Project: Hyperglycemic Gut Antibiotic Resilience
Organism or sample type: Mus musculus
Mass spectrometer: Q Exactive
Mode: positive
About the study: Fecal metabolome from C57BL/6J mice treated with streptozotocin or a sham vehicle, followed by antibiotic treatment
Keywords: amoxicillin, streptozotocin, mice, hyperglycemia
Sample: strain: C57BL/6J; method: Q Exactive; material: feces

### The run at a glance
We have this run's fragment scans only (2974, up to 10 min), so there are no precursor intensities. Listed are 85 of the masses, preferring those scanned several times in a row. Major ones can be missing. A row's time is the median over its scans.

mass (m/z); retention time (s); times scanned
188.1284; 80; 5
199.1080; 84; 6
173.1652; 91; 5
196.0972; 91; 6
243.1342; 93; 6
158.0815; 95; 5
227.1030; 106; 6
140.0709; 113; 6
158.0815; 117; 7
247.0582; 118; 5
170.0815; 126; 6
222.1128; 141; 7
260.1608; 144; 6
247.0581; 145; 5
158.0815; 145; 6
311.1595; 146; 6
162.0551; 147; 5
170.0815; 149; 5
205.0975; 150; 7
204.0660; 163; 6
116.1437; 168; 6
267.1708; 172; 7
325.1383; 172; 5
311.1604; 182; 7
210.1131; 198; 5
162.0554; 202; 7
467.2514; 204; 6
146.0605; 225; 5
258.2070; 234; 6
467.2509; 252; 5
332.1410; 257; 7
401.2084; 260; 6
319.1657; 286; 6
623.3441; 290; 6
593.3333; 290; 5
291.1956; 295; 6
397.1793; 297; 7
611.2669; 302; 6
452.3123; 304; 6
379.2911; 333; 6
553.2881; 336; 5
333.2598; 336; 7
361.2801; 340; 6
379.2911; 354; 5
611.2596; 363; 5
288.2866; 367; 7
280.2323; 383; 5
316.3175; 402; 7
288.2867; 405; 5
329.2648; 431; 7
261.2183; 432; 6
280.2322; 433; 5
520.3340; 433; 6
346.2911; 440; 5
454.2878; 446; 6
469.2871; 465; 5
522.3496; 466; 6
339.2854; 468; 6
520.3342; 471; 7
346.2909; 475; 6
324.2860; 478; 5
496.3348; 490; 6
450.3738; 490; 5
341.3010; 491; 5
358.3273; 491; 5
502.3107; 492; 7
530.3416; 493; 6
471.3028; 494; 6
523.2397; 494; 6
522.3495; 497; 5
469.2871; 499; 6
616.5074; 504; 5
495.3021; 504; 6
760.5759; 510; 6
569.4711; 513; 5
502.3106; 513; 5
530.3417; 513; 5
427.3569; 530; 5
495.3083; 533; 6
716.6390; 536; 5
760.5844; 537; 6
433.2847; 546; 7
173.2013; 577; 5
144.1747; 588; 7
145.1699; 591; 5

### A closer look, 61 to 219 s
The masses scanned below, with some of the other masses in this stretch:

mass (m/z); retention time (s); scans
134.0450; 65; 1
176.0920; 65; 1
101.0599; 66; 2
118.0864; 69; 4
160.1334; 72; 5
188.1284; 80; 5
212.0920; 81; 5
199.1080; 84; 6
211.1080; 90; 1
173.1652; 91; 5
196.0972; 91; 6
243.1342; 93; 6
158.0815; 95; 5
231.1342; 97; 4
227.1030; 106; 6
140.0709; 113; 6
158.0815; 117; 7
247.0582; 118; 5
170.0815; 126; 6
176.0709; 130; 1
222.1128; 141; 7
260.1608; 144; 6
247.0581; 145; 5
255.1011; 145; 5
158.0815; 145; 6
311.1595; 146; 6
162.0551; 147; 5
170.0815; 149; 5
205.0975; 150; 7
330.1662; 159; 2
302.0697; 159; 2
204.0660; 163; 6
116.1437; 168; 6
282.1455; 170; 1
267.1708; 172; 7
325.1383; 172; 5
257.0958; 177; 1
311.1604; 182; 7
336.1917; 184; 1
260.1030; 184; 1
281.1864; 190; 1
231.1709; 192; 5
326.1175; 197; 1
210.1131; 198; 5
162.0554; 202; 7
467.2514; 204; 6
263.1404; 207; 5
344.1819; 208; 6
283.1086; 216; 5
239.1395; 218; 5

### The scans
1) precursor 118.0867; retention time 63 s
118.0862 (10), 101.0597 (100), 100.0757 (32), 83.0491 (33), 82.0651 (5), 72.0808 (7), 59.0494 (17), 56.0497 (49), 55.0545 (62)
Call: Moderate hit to 5-aminopentanoate, NCCCCC(=O)O; C5H11NO2 as [M+H]+. The formula is firmer than the structure. Alternative with the same formula: 3-Amino-2,2-dimethylpropanoic acid (CC(C)(CN)C(=O)O). (Organic acids and derivatives / Carboxylic acids and derivatives).
Assigned peaks: 118.0862 C5H12NO2+ precursor; 101.0597 C5H9O2+ loss of NH3; 100.0757 C5H10NO+ loss of H2O; 83.0491 C5H7O+ loss of H2O + NH3; 82.0651 C5H8N+ loss of 2 H2O; 72.0808 C4H10N+ loss of CH2O2; 59.0494 C3H7O+ loss of C2H5NO; 56.0497 C3H6N+ loss of C2H6O2; 55.0545 C4H7+ loss of CH5NO2

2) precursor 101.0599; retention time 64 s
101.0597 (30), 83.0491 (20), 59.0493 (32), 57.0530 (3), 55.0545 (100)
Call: Elutes with scan 1, and the two masses fit one molecule, C5H11NO2, as [M+H]+ there and [M+H-NH3]+ here. The ion is then C5H9O2+.
Assigned peaks: 101.0597 C5H9O2+ precursor; 83.0491 C5H7O+ loss of H2O; 59.0493 C3H7O+ loss of C2H2O; 55.0545 C4H7+ loss of CH2O2

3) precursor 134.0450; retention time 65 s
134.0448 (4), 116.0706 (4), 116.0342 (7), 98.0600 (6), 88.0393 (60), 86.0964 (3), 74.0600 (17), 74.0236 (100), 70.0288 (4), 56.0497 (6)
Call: C4H7NO4, seen as [M+H]+; assigned to Aspartic acid, NC(CC(=O)O)C(=O)O. (p = 0.94). Likely class: Carboxylic acids and derivatives.
Structure candidates for C4H7NO4 [M+H]+, most likely first: 0.94 Aspartic acid, NC(CC(=O)O)C(=O)O; 0.06 something else
Assigned peaks: 134.0448 C4H8NO4+ precursor; 116.0342 C4H6NO3+ loss of H2O; 88.0393 C3H6NO2+ loss of CH2O2; 74.0236 C2H4NO2+ loss of C2H4O2; 70.0288 C3H4NO+ loss of CH2O2 + H2O; 56.0497 C3H6N+ loss of CH2O4

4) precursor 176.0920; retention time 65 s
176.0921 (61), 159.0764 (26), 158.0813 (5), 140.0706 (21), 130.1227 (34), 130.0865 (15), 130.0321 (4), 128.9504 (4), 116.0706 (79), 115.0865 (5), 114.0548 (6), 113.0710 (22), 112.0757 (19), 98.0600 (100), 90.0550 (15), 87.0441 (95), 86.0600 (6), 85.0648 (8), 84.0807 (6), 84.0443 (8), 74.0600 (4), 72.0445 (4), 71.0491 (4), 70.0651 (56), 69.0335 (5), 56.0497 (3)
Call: Likely formula C7H13NO4 ([M+H]+, ion C7H14NO4+). (p = 0.98). Likely class: Carboxylic acids and derivatives.
Structure candidates for C7H13NO4 [M+H]+, most likely first: 0.48 Spermidic acid, O=C(O)CCCNCCC(=O)O; 0.52 something else
Assigned peaks: 176.0921 C7H14NO4+ precursor; 158.0813 C7H12NO3+ loss of H2O; 140.0706 C7H10NO2+ loss of 2 H2O; 130.0865 C6H12NO2+ loss of CH2O2; 116.0706 C5H10NO2+ loss of C2H4O2; 114.0548 C5H8NO2+ loss of C2H6O2; 112.0757 C6H10NO+ loss of CH2O2 + H2O; 98.0600 C5H8NO+ loss of C2H6O3; 90.0550 C3H8NO2+ loss of C4H6O2; 87.0441 C4H7O2+ loss of C3H7NO2; 86.0600 C4H8NO+ loss of C3H6O3; 85.0648 C5H9O+ loss of C2H5NO3; 84.0807 C5H10N+ loss of C2H4O4; 84.0443 C4H6NO+ loss of C3H8O3; 74.0600 C3H8NO+; 70.0651 C4H8N+; 69.0335 C4H5O+

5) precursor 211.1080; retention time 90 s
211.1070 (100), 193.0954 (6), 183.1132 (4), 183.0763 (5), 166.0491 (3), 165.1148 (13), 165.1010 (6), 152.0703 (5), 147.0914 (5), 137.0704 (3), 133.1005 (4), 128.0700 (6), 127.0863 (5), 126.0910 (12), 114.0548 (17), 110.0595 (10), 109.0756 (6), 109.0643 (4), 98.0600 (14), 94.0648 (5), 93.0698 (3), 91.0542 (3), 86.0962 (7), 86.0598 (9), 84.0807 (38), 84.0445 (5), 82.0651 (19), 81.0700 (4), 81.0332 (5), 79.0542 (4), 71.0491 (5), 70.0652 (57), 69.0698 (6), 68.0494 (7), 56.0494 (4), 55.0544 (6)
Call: Ion formula C10H15N2O3+; adduct and structure open. (p = 0.94).
Assigned peaks: 211.1070 C10H15N2O3+ precursor; 183.1132 C9H15N2O2+ loss of CO; 183.0763 C8H11N2O3+ loss of C2H4; 166.0491 C8H8NO3+ loss of C2H7N; 152.0703 C8H10NO2+ loss of C2H5NO; 147.0914 C9H11N2+ loss of CH2O2 + H2O; 137.0704 C7H9N2O+ loss of C3H6O2; 128.0700 C6H10NO2+ loss of C4H5NO; 127.0863 C6H11N2O+ loss of C4H4O2; 126.0910 C7H12NO+ loss of C3H3NO2; 114.0548 C5H8NO2+ loss of C5H7NO; 110.0595 C6H8NO+; 109.0756 C6H9N2+; 109.0643 C7H9O+; 98.0600 C5H8NO+; 94.0648 C6H8N+; 93.0698 C7H9+; 91.0542 C7H7+; 86.0962 C5H12N+; 86.0598 C4H8NO+; 84.0807 C5H10N+; 84.0445 C4H6NO+; 82.0651 C5H8N+; 81.0700 C6H9+; 81.0332 C5H5O+; 79.0542 C6H7+; 71.0491 C4H7O+; 70.0652 C4H8N+; 69.0698 C5H9+; 68.0494 C4H6N+; 56.0494 C3H6N+; 55.0544 C4H7+

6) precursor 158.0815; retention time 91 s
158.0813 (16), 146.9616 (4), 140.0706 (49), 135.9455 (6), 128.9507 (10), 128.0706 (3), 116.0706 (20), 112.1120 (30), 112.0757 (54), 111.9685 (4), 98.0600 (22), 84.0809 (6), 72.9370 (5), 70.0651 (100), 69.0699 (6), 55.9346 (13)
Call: Ion formula C7H12NO3+; adduct and structure open. (p = 1.00). Likely class: Carboxylic acids and derivatives.
Assigned peaks: 158.0813 C7H12NO3+ precursor; 140.0706 C7H10NO2+ loss of H2O; 116.0706 C5H10NO2+ loss of C2H2O; 112.0757 C6H10NO+ loss of CH2O2; 98.0600 C5H8NO+ loss of C2H4O2; 84.0809 C5H10N+ loss of C2H2O3; 70.0651 C4H8N+ loss of C3H4O3; 69.0699 C5H9+ loss of C2H3NO3

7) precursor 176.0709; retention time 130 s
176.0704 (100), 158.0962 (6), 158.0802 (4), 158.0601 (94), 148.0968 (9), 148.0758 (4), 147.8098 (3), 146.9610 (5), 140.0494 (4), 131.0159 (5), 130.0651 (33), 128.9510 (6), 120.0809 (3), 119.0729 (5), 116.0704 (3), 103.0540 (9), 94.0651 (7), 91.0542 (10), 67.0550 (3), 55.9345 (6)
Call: Likely formula C10H9NO2 ([M+H]+, ion C10H10NO2+). (p = 0.87).
Assigned peaks: 176.0704 C10H10NO2+ precursor; 158.0601 C10H8NO+ loss of H2O; 140.0494 C10H6N+ loss of 2 H2O; 130.0651 C9H8N+ loss of CH2O2; 103.0540 C8H7+ loss of C2H3NO2; 94.0651 C6H8N+ loss of C4H2O2; 91.0542 C7H7+ loss of C3H3NO2

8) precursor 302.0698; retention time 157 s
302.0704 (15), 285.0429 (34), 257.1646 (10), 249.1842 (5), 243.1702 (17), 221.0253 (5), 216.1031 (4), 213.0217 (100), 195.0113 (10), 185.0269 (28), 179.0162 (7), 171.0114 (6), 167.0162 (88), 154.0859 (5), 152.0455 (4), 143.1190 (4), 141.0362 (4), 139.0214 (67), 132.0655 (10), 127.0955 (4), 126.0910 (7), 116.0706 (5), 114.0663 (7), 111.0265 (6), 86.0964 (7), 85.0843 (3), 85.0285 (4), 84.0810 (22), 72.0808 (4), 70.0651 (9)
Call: Level 4: C12H16NO6S+.
Assigned peaks: 302.0704 C12H16NO6S+ precursor; 285.0429 C12H13O6S+ loss of NH3; 213.0217 C9H9O4S+ loss of C3H7NO2; 195.0113 C9H7O3S+; 185.0269 C8H9O3S+; 179.0162 C9H7O2S+; 171.0114 C7H7O3S+; 167.0162 C8H7O2S+; 154.0859 C8H12NO2+; 141.0362 C7H9OS+; 139.0214 C7H7OS+; 111.0265 C6H7S+; 85.0285 C4H5O2+

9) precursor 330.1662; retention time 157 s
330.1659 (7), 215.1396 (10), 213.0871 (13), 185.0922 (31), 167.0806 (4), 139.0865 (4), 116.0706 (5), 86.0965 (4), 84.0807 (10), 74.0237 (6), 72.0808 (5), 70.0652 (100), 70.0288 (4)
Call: Likely formula C14H23N3O6 ([M+H]+, ion C14H24N3O6+). (p = 0.98).
Assigned peaks: 330.1659 C14H24N3O6+ precursor; 215.1396 C10H19N2O3+; 213.0871 C9H13N2O4+; 185.0922 C8H13N2O3+; 167.0806 C8H11N2O2+; 139.0865 C7H11N2O+; 116.0706 C5H10NO2+; 84.0807 C5H10N+; 74.0237 C2H4NO2+; 72.0808 C4H10N+; 70.0652 C4H8N+

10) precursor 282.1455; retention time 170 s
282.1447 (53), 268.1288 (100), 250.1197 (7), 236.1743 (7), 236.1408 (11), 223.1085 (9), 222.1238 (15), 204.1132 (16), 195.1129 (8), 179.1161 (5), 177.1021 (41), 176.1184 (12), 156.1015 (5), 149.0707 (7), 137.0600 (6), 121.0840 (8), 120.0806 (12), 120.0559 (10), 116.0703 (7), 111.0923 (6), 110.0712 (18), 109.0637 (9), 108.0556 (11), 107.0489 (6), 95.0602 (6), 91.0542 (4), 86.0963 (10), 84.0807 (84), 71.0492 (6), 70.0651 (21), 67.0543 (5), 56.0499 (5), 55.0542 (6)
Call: Best ion formula, uncertain: C13H20N3O4+. (p = 0.56).
Structure candidates for C13H19N3O4 [M+H]+, most likely first: 0.17 COC(=O)c1ccc(NCCCCC(N)C(=O)O)cn1 (in silico); 0.83 something else
Assigned peaks: 282.1447 C13H20N3O4+ precursor; 268.1288 C12H18N3O4+ loss of CH2; 250.1197 C12H16N3O3+ loss of CH4O; 223.1085 C11H15N2O3+ loss of C2H5NO; 222.1238 C11H16N3O2+ loss of C2H4O2; 204.1132 C11H14N3O+ loss of C2H6O3; 195.1129 C10H15N2O2+ loss of C3H5NO2; 177.1021 C10H13N2O+; 176.1184 C10H14N3+; 156.1015 C8H14NO2+; 149.0707 C8H9N2O+; 137.0600 C8H9O2+; 120.0806 C8H10N+; 120.0559 C6H6N3+; 116.0703 C5H10NO2+; 111.0923 C6H11N2+; 110.0712 C5H8N3+; 108.0556 C5H6N3+; 107.0489 C7H7O+; 95.0602 C5H7N2+; 91.0542 C7H7+; 86.0963 C5H12N+; 84.0807 C5H10N+; 71.0492 C4H7O+; 70.0651 C4H8N+; 67.0543 C5H7+; 56.0499 C3H6N+; 55.0542 C4H7+

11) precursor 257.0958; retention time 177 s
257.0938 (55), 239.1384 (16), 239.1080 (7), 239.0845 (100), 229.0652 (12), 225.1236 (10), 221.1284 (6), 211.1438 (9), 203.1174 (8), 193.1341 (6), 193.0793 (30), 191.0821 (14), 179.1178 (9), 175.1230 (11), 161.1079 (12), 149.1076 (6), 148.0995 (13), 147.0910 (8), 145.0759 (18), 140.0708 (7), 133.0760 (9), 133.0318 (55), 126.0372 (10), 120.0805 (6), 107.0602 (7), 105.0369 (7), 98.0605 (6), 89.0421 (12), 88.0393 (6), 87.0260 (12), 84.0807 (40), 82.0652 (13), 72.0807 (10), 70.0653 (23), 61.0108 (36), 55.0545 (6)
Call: Likely formula C11H16N2O3S ([M+H]+, ion C11H17N2O3S+). (p = 0.94).
Assigned peaks: 257.0938 C11H17N2O3S+ precursor; 239.0845 C11H15N2O2S+ loss of H2O; 229.0652 C9H13N2O3S+ loss of C2H4; 225.1236 C11H17N2O3+ loss of S; 193.1341 C11H17N2O+ loss of O2S; 193.0793 C10H13N2S+ loss of CH2O2 + H2O; 191.0821 C10H11N2O2+; 179.1178 C10H15N2O+ loss of CH2O2S; 175.1230 C11H15N2+ loss of H2O3S; 161.1079 C10H13N2+ loss of CH4O3S; 149.1076 C9H13N2+; 148.0995 C9H12N2+•; 147.0910 C9H11N2+; 145.0759 C9H9N2+; 140.0708 C7H10NO2+; 133.0760 C8H9N2+; 133.0318 C5H9O2S+; 126.0372 C6H8NS+; 120.0805 C8H10N+; 107.0602 C6H7N2+; 105.0369 C4H9OS+; 98.0605 C5H8NO+; 89.0421 C4H9S+; 88.0393 C3H6NO2+; 87.0260 C4H7S+; 84.0807 C5H10N+; 82.0652 C5H8N+; 72.0807 C4H10N+; 70.0653 C4H8N+; 61.0108 C2H5S+; 55.0545 C4H7+

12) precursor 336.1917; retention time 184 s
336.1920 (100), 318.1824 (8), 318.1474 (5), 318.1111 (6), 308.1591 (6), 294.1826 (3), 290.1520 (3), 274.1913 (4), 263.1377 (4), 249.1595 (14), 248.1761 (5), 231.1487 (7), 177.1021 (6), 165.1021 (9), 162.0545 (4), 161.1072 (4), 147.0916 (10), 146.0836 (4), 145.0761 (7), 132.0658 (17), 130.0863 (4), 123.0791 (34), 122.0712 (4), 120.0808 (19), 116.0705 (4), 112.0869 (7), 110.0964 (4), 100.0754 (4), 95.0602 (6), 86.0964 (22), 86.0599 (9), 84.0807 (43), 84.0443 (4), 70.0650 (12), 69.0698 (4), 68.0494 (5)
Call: Best ion formula, uncertain: C17H26N3O4+. (p = 0.53).
Assigned peaks: 336.1920 C17H26N3O4+ precursor; 318.1824 C17H24N3O3+ loss of H2O; 308.1591 C15H22N3O4+ loss of C2H4; 274.1913 C16H24N3O+ loss of CH2O3; 263.1377 C14H19N2O3+ loss of C3H7NO; 249.1595 C14H21N2O2+ loss of C3H5NO2; 248.1761 C14H22N3O+ loss of C3H4O3; 231.1487 C14H19N2O+; 177.1021 C10H13N2O+; 165.1021 C9H13N2O+; 162.0545 C9H8NO2+; 161.1072 C10H13N2+; 147.0916 C9H11N2+; 145.0761 C9H9N2+; 132.0658 C5H10NO3+; 130.0863 C6H12NO2+; 123.0791 C6H9N3+•; 122.0712 C6H8N3+; 120.0808 C8H10N+; 116.0705 C5H10NO2+; 112.0869 C5H10N3+; 110.0964 C7H12N+; 100.0754 C5H10NO+; 95.0602 C5H7N2+; 86.0964 C5H12N+; 86.0599 C4H8NO+; 84.0807 C5H10N+; 84.0443 C4H6NO+; 70.0650 C4H8N+; 69.0698 C5H9+; 68.0494 C4H6N+

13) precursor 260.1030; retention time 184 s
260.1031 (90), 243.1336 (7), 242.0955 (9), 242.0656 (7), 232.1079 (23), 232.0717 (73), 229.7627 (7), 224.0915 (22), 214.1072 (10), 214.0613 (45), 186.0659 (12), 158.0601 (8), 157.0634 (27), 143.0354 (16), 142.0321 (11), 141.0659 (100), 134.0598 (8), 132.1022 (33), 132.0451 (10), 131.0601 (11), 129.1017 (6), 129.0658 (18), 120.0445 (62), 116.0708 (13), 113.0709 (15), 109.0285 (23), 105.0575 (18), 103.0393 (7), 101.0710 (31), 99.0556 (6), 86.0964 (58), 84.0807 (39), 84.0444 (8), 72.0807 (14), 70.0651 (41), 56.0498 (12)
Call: Best ion formula, uncertain: C13H14N3O3+. This ion alone may not settle the call. (p = 0.81).
Assigned peaks: 260.1031 C13H14N3O3+ precursor; 232.1079 C12H14N3O2+ loss of CO; 232.0717 C11H10N3O3+ loss of C2H4; 214.0613 C11H8N3O2+ loss of C2H6O; 186.0659 C10H8N3O+ loss of C3H6O2; 158.0601 C10H8NO+; 157.0634 C9H7N3+•; 141.0659 C6H9N2O2+; 134.0598 C8H8NO+; 132.0451 C8H6NO+; 131.0601 C8H7N2+; 129.0658 C5H9N2O2+; 120.0445 C7H6NO+; 116.0708 C5H10NO2+; 113.0709 C5H9N2O+; 109.0285 C6H5O2+; 105.0575 C7H7N+•; 103.0393 C4H7O3+; 101.0710 C4H9N2O+; 99.0556 C4H7N2O+; 84.0807 C5H10N+; 84.0444 C4H6NO+; 70.0651 C4H8N+; 56.0498 C3H6N+

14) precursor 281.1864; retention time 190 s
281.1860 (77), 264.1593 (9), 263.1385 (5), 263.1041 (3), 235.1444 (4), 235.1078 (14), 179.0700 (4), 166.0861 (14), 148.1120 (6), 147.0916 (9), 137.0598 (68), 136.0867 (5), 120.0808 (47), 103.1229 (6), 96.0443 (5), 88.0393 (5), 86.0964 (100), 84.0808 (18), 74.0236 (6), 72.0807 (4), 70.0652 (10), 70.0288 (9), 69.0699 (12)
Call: Likely formula C15H24N2O3 ([M+H]+, ion C15H25N2O3+). (p = 0.90).
Structure candidates for C15H24N2O3 [M+H]+, most likely first: 0.15 COc1cc(CCC(=O)NCCCCCN)ccc1O (in silico); 0.85 something else
Assigned peaks: 281.1860 C15H25N2O3+ precursor; 264.1593 C15H22NO3+ loss of NH3; 179.0700 C10H11O3+; 166.0861 C9H12NO2+; 148.1120 C10H14N+; 147.0916 C9H11N2+; 137.0598 C8H9O2+; 120.0808 C8H10N+; 103.1229 C5H15N2+; 96.0443 C5H6NO+; 88.0393 C3H6NO2+; 86.0964 C5H12N+; 84.0808 C5H10N+; 74.0236 C2H4NO2+; 70.0652 C4H8N+; 70.0288 C3H4NO+; 69.0699 C5H9+

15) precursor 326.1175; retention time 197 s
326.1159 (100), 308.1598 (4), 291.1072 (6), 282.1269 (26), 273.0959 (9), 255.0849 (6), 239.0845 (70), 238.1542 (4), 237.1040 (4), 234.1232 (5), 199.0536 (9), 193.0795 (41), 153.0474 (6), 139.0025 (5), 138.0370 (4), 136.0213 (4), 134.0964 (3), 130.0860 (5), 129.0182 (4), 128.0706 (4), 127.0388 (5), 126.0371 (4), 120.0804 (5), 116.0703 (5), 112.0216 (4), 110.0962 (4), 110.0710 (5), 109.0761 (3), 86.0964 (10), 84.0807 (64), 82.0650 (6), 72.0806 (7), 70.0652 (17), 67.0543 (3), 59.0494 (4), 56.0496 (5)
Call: Likely formula C14H19N3O4S ([M+H]+, ion C14H20N3O4S+). (p = 0.71).
Assigned peaks: 326.1159 C14H20N3O4S+ precursor; 282.1269 C13H20N3O2S+ loss of CO2; 239.0845 C11H15N2O2S+ loss of C3H5NO2; 238.1542 C12H20N3O2+ loss of C2O2S; 234.1232 C12H16N3O2+ loss of C2H4O2S; 199.0536 C8H11N2O2S+; 193.0795 C10H13N2S+; 153.0474 C7H9N2S+; 138.0370 C7H8NS+; 136.0213 C7H6NS+; 134.0964 C9H12N+; 130.0860 C6H12NO2+; 129.0182 C5H5O4+; 128.0706 C6H10NO2+; 127.0388 C6H7O3+; 126.0371 C6H8NS+; 120.0804 C8H10N+; 116.0703 C5H10NO2+; 112.0216 C5H6NS+; 110.0962 C7H12N+; 110.0710 C5H8N3+; 109.0761 C6H9N2+; 86.0964 C5H12N+; 84.0807 C5H10N+; 82.0650 C5H8N+; 72.0806 C4H10N+; 70.0652 C4H8N+; 67.0543 C5H7+; 59.0494 C3H7O+; 56.0496 C3H6N+

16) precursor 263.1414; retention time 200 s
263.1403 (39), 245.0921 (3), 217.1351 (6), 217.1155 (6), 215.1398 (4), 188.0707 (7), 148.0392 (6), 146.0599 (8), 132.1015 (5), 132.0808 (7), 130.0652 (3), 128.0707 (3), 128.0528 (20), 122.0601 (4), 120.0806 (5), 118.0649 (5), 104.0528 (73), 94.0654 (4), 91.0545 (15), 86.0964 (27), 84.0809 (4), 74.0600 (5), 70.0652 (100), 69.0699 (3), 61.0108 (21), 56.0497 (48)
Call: Likely formula C11H22N2O3S ([M+H]+, ion C11H23N2O3S+). (p = 0.95). Likely class: Carboxylic acids and derivatives.
Structure candidates for C11H22N2O3S [M+H]+, most likely first: 0.42 methionylisoleucine, CCC(C)C(NC(=O)C(N)CCSC)C(=O)O; 0.58 something else
Assigned peaks: 263.1403 C11H23N2O3S+ precursor; 215.1398 C10H19N2O3+ loss of CH4S; 132.1015 C6H14NO2+; 132.0808 C9H10N+; 128.0528 C6H10NS+; 120.0806 C8H10N+; 118.0649 C8H8N+; 104.0528 C4H10NS+; 91.0545 C7H7+; 86.0964 C5H12N+; 84.0809 C5H10N+; 74.0600 C3H8NO+; 70.0652 C4H8N+; 61.0108 C2H5S+; 56.0497 C3H6N+

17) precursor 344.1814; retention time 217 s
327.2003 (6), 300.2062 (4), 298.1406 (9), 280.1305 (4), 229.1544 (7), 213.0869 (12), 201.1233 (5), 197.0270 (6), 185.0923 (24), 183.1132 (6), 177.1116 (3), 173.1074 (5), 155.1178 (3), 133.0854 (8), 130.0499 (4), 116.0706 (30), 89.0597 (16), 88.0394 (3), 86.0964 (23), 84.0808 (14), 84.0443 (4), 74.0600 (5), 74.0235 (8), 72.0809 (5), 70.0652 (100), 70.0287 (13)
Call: [M+H]+ of C15H25N3O6; a weak lead is Asp-Pro-Ile, CCC(C)C(NC(=O)C1CCCN1C(=O)C(N)CC(=O)O)C(=O)O or something close to it. (p = 0.51).
Structure candidates for C15H25N3O6 [M+H]+, most likely first: 0.25 Asp-Pro-Ile, CCC(C)C(NC(=O)C1CCCN1C(=O)C(N)CC(=O)O)C(=O)O; 0.05 Asp-Pro-Leu, CC(C)CC(NC(=O)C1CCCN1C(=O)C(N)CC(=O)O)C(=O)O; 0.04 Asp-Ile-Pro, CCC(C)C(NC(=O)C(N)CC(=O)O)C(=O)N1CCCC1C(=O)O; 0.03 Pro-Asp-Ile, CCC(C)C(NC(=O)C(CC(=O)O)NC(=O)C1CCCN1)C(=O)O; 0.63 something else
Assigned peaks: 298.1406 C13H20N3O5+ loss of C2H6O; 229.1544 C11H21N2O3+; 213.0869 C9H13N2O4+; 201.1233 C9H17N2O3+; 185.0923 C8H13N2O3+; 183.1132 C9H15N2O2+; 173.1074 C11H13N2+; 133.0854 C6H13O3+; 116.0706 C5H10NO2+; 89.0597 C4H9O2+; 86.0964 C5H12N+; 84.0808 C5H10N+; 74.0600 C3H8NO+; 74.0235 C2H4NO2+; 72.0809 C4H10N+; 70.0652 C4H8N+; 70.0287 C3H4NO+

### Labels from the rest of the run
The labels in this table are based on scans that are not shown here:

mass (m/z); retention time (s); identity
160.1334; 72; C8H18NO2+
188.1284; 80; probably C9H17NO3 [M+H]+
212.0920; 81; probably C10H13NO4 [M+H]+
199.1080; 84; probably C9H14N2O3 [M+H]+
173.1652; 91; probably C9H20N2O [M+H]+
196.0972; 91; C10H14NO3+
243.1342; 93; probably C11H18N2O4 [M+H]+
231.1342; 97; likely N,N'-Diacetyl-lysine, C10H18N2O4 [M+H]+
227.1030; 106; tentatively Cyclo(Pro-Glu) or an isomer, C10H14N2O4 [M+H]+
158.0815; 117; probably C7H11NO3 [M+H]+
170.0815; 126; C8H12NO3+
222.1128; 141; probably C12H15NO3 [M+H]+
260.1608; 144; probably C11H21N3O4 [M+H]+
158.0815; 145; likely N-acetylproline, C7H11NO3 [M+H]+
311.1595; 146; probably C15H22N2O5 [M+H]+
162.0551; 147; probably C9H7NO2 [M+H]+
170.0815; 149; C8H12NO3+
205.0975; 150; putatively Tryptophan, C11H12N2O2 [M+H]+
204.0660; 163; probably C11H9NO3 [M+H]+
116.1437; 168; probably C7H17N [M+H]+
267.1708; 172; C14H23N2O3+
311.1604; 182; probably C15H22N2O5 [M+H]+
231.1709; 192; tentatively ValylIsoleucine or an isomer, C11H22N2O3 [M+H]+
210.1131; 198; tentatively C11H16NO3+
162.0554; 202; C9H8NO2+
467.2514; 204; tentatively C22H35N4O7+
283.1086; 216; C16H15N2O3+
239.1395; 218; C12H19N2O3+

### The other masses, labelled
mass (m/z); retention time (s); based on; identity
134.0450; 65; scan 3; Aspartic acid, C4H7NO4 [M+H]+
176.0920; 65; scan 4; probably C7H13NO4 [M+H]+
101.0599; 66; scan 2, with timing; probably [M+H-NH3]+ of the molecule that gives 118.0864 (tentatively 5-aminopentanoate or an isomer)
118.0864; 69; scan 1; tentatively 5-aminopentanoate or an isomer, C5H11NO2 [M+H]+
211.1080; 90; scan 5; C10H15N2O3+
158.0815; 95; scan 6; C7H12NO3+
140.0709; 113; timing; probably [M+H-H2O]+ of the molecule that gives 158.0815 (C7H11NO3)
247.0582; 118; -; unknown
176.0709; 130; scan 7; probably C10H9NO2 [M+H]+
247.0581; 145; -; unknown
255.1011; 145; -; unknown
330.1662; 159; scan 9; probably C14H23N3O6 [M+H]+
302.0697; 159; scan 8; C12H16NO6S+
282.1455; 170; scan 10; tentatively C13H20N3O4+
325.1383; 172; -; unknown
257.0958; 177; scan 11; probably C11H16N2O3S [M+H]+
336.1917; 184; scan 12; tentatively C17H26N3O4+
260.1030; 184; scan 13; tentatively C13H14N3O3+
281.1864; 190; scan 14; probably C15H24N2O3 [M+H]+
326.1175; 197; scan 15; probably C14H19N3O4S [M+H]+
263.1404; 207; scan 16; probably C11H22N2O3S [M+H]+
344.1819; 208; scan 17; tentatively Asp-Pro-Ile or an isomer, C15H25N3O6 [M+H]+

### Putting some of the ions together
- At 69 s, 2 masses probably come from one molecule, tentatively 5-aminopentanoate or an isomer (C5H11NO2): 118.0864 [M+H]+ and 101.0599 [M+H-NH3]+.
- At 117 s, 2 masses probably come from one molecule, C7H11NO3: 158.0815 [M+H]+ and 140.0709 [M+H-H2O]+.